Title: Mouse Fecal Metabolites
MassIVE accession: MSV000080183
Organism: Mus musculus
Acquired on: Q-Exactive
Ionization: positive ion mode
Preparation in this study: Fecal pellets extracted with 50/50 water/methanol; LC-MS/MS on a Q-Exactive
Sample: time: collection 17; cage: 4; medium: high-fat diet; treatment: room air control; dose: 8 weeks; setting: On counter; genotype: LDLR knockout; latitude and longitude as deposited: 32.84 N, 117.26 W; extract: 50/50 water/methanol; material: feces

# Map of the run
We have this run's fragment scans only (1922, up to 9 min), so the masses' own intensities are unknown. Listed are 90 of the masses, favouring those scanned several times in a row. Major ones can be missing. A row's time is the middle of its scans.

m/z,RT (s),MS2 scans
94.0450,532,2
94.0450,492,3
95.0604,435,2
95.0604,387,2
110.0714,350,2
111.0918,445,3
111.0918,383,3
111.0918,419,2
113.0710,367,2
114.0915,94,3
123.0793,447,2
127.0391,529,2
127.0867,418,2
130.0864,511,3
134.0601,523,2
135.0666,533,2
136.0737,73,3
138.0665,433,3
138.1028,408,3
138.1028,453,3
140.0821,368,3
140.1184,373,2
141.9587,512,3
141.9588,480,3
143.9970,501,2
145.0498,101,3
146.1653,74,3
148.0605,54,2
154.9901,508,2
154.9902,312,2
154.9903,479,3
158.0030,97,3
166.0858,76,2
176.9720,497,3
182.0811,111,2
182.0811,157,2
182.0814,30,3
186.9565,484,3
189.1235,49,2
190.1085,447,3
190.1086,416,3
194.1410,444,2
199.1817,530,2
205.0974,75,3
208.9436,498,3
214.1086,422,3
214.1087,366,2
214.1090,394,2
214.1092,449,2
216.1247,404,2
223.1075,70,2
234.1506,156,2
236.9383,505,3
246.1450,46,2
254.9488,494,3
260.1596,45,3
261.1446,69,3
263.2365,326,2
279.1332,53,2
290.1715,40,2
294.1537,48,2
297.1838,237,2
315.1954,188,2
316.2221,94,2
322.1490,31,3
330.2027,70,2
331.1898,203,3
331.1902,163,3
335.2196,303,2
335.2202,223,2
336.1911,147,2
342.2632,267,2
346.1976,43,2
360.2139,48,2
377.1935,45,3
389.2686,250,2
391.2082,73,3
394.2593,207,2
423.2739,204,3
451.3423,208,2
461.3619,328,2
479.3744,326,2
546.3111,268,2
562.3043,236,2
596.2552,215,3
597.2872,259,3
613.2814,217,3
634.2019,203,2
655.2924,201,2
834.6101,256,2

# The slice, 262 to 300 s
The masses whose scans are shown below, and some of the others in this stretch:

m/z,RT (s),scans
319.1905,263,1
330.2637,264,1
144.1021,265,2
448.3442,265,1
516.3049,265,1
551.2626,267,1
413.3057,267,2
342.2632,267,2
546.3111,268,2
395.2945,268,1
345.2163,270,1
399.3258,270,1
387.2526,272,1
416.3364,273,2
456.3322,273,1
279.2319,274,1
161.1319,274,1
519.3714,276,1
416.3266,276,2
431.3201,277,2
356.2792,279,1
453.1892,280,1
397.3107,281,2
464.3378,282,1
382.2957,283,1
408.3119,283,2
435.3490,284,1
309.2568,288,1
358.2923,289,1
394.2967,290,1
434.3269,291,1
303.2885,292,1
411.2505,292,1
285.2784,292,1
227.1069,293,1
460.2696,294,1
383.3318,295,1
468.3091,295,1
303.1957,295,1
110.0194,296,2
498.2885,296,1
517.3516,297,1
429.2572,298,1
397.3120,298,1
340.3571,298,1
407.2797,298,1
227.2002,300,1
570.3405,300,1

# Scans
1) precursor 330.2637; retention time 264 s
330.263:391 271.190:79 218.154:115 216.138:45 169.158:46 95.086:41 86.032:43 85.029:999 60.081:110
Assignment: CAR 11:0, C18H35NO4, [M+H]+; acylcarnitine by its class-specific fragments.
Annotated peaks:
  60.081: C3H10N+
  85.029: C4H5O2+
  95.086: C7H11+
  169.158: C11H21O+
  271.190: C15H27O4+
  330.263: precursor

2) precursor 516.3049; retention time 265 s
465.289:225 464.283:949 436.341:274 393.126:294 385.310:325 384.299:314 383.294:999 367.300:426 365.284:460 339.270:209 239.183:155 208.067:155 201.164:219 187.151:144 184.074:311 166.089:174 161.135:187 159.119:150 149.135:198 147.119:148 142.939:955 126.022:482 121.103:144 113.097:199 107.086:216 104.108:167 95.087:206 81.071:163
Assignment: Neutral losses: HPO3 to 436.341. By mass alone: 107.086 C8H11+, 104.108 C5H14NO+, 95.087 C7H11+, 81.071 C6H9+.

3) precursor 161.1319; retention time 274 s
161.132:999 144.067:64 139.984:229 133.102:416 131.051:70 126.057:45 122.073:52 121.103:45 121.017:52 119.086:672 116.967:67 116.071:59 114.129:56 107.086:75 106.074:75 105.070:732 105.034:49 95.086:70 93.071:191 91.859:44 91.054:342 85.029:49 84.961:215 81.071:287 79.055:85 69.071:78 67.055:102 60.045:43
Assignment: The ion is C12H17+. (p = 0.99).
Annotated peaks:
  67.055: C5H7+
  69.071: C5H9+
  79.055: C6H7+
  81.071: C6H9+
  91.054: C7H7+
  93.071: C7H9+
  95.086: C7H11+
  105.070: C8H9+
  107.086: C8H11+
  119.086: C9H11+
  133.102: C10H13+
  161.132: precursor

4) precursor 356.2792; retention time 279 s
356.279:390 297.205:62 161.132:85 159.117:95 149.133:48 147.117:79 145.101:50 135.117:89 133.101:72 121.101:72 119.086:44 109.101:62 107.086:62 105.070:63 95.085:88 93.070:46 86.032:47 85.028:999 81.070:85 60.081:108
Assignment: [M+H]+ of CAR 13:1, C20H37NO4 (rule-based lipid annotation).
Annotated peaks:
  60.081: C3H10N+
  81.070: C6H9+
  85.028: C4H5O2+
  93.070: C7H9+
  95.085: C7H11+
  105.070: C8H9+
  107.086: C8H11+
  109.101: C8H13+
  119.086: C9H11+
  121.101: C9H13+
  133.101: C10H13+
  135.117: C10H15+
  145.101: C11H13+
  147.117: C11H15+
  149.133: C11H17+
  159.117: C12H15+
  161.132: C12H17+
  297.205: C17H29O4+
  356.279: precursor

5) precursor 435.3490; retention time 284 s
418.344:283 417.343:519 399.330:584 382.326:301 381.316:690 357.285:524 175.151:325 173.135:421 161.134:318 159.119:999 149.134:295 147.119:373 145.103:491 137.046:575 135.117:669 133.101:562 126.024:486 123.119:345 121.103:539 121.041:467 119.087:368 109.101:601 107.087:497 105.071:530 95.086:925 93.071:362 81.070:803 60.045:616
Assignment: The ion is C27H47O4+.

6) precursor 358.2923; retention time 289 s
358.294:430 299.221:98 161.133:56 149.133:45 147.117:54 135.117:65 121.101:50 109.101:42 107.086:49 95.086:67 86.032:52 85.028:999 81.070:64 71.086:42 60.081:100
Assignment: The ion is C20H40NO4+. (p = 0.98). Class: Fatty Acyls.
Annotated peaks:
  60.081: C3H10N+
  71.086: C5H11+
  81.070: C6H9+
  85.028: C4H5O2+
  95.086: C7H11+
  107.086: C8H11+
  109.101: C8H13+
  121.101: C9H13+
  135.117: C10H15+
  147.117: C11H15+
  149.133: C11H17+
  161.133: C12H17+
  299.221: C17H31O4+
  358.294: precursor

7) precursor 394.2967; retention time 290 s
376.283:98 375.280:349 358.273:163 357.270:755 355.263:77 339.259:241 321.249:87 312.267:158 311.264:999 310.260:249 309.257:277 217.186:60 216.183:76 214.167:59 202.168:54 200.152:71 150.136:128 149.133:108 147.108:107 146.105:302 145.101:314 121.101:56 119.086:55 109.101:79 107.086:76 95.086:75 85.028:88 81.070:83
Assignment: The ion is C23H40NO4+. This scan alone may not settle the call.

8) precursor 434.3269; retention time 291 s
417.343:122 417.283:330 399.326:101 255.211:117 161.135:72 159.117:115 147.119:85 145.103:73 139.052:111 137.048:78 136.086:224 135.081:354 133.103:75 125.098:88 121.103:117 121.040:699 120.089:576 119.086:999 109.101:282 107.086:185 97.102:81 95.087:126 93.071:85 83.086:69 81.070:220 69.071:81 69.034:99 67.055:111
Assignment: Best ion formula, uncertain: C26H44NO4+.

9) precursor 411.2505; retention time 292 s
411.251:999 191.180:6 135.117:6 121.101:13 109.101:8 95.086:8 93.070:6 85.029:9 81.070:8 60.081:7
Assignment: Best ion formula, uncertain: C24H36NaO4+. This scan alone may not settle the call. (p = 0.74).
Annotated peaks:
  81.070: C6H9+
  85.029: C4H5O2+
  93.070: C7H9+
  95.086: C7H11+
  109.101: C8H13+
  121.101: C9H13+
  135.117: C10H15+
  191.180: C14H23+
  411.251: precursor

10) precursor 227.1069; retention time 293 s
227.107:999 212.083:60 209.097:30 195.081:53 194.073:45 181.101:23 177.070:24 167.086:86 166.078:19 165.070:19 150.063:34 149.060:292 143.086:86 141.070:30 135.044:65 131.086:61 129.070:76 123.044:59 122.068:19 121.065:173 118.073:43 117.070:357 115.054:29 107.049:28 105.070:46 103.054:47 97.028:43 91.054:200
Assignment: Tentatively Pinosylvin methyl ether, COc1cc(O)cc(C=Cc2ccccc2)c1 (C15H14O2, [M+H]+). (p = 0.65). Class: Stilbenes.
Annotated peaks:
  91.054: C7H7+
  97.028: C5H5O2+
  103.054: C8H7+
  105.070: C8H9+
  107.049: C7H7O+
  115.054: C9H7+
  117.070: C9H9+
  121.065: C8H9O+
  123.044: C7H7O2+
  129.070: C10H9+
  131.086: C10H11+
  135.044: C8H7O2+
  141.070: C11H9+
  143.086: C11H11+
  149.060: C9H9O2+
  165.070: C13H9+
  167.086: C13H11+
  177.070: C14H9+
  181.101: C14H13+
  194.073: C14H10O+•
  195.081: C14H11O+
  209.097: C15H13O+
  212.083: C14H12O2+•
  227.107: precursor
Candidates for C15H14O2 [M+H]+, with the chance of each:
  Pinosylvin methyl ether, COc1cc(O)cc(C=Cc2ccccc2)c1: 0.65
  C=C1C(OC)=CC(=O)C1C=Cc1ccccc1: 0.04
  5-methoxy-2-[(E)-2-phenylethenyl]phenol, COc1ccc(C=Cc2ccccc2)c(O)c1: 0.03
  none of these: 0.28

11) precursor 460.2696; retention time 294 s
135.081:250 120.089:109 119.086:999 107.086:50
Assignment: By mass alone: 119.086 C9H11+, 107.086 C8H11+. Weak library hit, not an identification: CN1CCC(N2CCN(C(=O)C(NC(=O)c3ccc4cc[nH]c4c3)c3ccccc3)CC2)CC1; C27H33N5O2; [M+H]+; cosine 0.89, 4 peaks.

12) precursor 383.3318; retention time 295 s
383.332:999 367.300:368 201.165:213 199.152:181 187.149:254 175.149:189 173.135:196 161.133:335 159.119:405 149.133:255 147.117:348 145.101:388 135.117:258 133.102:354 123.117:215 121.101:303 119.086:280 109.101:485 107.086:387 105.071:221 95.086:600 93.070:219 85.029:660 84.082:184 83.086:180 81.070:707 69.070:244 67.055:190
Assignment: By mass alone: 161.133 C12H17+, 149.133 C11H17+, 147.117 C11H15+, 145.101 C11H13+, 135.117 C10H15+, 133.102 C10H13+, 123.117 C9H15+, 121.101 C9H13+, 119.086 C9H11+, 109.101 C8H13+, 107.086 C8H11+, 95.086 C7H11+, 93.070 C7H9+, 85.029 C4H5O2+, 84.082 C5H10N+, 83.086 C6H11+, 81.070 C6H9+, 69.070 C5H9+, 67.055 C5H7+.

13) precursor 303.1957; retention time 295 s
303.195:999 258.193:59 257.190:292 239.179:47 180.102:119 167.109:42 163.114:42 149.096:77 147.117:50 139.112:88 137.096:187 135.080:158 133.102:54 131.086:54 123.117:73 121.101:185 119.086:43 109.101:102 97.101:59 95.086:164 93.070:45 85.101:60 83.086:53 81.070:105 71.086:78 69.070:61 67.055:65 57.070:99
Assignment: Ion C19H27O3+, likely [M+H]+ of C19H26O3; structure open. (p = 0.72).
Annotated peaks:
  57.070: C4H9+
  67.055: C5H7+
  69.070: C5H9+
  71.086: C5H11+
  81.070: C6H9+
  83.086: C6H11+
  85.101: C6H13+
  93.070: C7H9+
  95.086: C7H11+
  97.101: C7H13+
  109.101: C8H13+
  119.086: C9H11+
  121.101: C9H13+
  123.117: C9H15+
  131.086: C10H11+
  133.102: C10H13+
  135.080: C9H11O+
  137.096: C9H13O+
  139.112: C9H15O+
  147.117: C11H15+
  149.096: C10H13O+
  239.179: C18H23+
  257.190: C18H25O+
  303.195: precursor

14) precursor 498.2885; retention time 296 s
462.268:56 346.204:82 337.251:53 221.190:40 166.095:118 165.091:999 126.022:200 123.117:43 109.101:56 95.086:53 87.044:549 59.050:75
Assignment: Ion C26H44NO6S+, likely [M+H]+ of C26H43NO6S; structure open. (p = 0.84). Class: Prenol lipids.
Annotated peaks:
  59.050: C3H7O+
  87.044: C4H7O2+
  95.086: C7H11+
  109.101: C8H13+
  123.117: C9H15+
  126.022: C2H8NO3S+
  165.091: C10H13O2+
  221.190: C15H25O+
  337.251: C24H33O+
  346.204: C17H32NO4S+
  462.268: C26H40NO4S+
Candidates for C26H43NO6S [M+H]+, with the chance of each:
  Cc1c(C)c2c(c(C)c1O)CCC(C)(CCCC(C)CCCC(C)C(=O)NCCS(=O)(=O)O)O2 (in silico): 0.15
  none of these: 0.85

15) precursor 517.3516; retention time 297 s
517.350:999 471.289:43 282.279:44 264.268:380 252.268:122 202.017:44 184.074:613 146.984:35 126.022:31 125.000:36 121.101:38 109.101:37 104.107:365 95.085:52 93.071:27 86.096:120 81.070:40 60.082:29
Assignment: By mass alone: 121.101 C9H13+, 109.101 C8H13+, 104.107 C5H14NO+, 95.085 C7H11+, 86.096 C5H12N+, 81.070 C6H9+.

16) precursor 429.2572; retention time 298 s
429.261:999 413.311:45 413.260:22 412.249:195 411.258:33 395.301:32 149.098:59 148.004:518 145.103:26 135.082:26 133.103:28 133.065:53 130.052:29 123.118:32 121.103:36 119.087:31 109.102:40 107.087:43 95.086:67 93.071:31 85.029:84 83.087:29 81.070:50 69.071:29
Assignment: By mass alone: 109.102 C8H13+, 95.086 C7H11+, 93.071 C7H9+, 85.029 C4H5O2+, 83.087 C6H11+, 81.070 C6H9+, 69.071 C5H9+.

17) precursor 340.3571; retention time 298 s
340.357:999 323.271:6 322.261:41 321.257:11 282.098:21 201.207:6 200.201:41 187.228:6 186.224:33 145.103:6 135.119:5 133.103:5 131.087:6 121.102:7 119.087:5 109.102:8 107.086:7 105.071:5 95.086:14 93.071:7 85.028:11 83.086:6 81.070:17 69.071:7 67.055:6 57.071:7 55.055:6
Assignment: The ion is C22H46NO+. This scan alone may not settle the call.

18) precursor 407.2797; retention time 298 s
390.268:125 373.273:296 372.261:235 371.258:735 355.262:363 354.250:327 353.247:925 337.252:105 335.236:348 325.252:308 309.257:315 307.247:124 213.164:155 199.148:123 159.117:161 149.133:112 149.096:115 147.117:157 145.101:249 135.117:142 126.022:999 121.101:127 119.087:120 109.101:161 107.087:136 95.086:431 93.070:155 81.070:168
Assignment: Ion C24H39O5+, likely [M+H]+ of C24H38O5; structure open. (p = 0.97). Class: Steroids and steroid derivatives.
Annotated peaks:
  81.070: C6H9+
  93.070: C7H9+
  95.086: C7H11+
  109.101: C8H13+
  121.101: C9H13+
  135.117: C10H15+
  145.101: C11H13+
  147.117: C11H15+
  149.096: C10H13O+
  149.133: C11H17+
  159.117: C12H15+
  199.148: C15H19+
  213.164: C16H21+
  307.247: C16H35O5+
  309.257: C23H33+
  325.252: C23H33O+
  335.236: C24H31O+
  353.247: C24H33O2+
  371.258: C24H35O3+

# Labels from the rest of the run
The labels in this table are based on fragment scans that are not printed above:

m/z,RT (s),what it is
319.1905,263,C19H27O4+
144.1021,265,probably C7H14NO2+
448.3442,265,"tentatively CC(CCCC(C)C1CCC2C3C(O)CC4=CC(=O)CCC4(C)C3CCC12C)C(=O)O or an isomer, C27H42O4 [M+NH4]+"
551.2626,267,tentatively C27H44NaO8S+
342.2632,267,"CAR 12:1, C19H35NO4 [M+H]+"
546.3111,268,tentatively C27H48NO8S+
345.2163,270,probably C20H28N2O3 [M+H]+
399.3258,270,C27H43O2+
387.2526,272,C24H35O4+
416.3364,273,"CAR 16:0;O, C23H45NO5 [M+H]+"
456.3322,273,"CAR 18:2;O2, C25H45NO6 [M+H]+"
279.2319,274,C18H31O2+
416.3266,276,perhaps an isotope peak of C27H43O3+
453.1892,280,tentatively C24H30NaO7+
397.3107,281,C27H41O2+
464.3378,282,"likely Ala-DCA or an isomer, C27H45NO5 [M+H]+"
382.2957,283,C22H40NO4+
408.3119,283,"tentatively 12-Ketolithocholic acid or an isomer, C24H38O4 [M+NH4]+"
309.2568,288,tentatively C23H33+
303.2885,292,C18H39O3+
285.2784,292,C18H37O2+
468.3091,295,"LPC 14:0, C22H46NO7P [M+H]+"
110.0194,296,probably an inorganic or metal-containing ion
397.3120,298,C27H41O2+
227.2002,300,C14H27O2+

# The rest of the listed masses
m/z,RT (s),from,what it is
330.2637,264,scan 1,"CAR 11:0, C18H35NO4 [M+H]+"
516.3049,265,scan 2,not assigned
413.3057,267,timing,probably [M+H-H2O]+ of the molecule that gives 448.3442 (C27H42O4)
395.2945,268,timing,probably [M+H-2H2O]+ of the molecule that gives 448.3442 (C27H42O4)
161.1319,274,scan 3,C12H17+
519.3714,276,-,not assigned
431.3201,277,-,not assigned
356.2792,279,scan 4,"CAR 13:1, C20H37NO4 [M+H]+"
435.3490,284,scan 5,probably C27H47O4+
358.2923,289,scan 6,C20H40NO4+
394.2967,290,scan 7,probably C23H40NO4+
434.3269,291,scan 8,tentatively C26H44NO4+
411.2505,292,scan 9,tentatively C24H36NaO4+
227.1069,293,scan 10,"tentatively Pinosylvin methyl ether, C15H14O2 [M+H]+"
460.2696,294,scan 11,not assigned
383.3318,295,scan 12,not assigned
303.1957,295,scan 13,probably C19H26O3 [M+H]+
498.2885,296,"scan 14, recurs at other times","probably C26H43NO6S [M+H]+ (perhaps background, or a peak's tail)"
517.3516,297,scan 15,not assigned
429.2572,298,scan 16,not assigned
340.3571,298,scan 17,probably C22H46NO+
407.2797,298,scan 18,probably C24H38O5 [M+H]+
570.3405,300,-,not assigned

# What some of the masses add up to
- At 265 s, 3 masses probably come from one molecule, tentatively CC(CCCC(C)C1CCC2C3C(O)CC4=CC(=O)CCC4(C)C3CCC12C)C(=O)O or an isomer (C27H42O4): 448.3442 [M+NH4]+, 413.3057 [M+H-H2O]+ and 395.2945 [M+H-2H2O]+.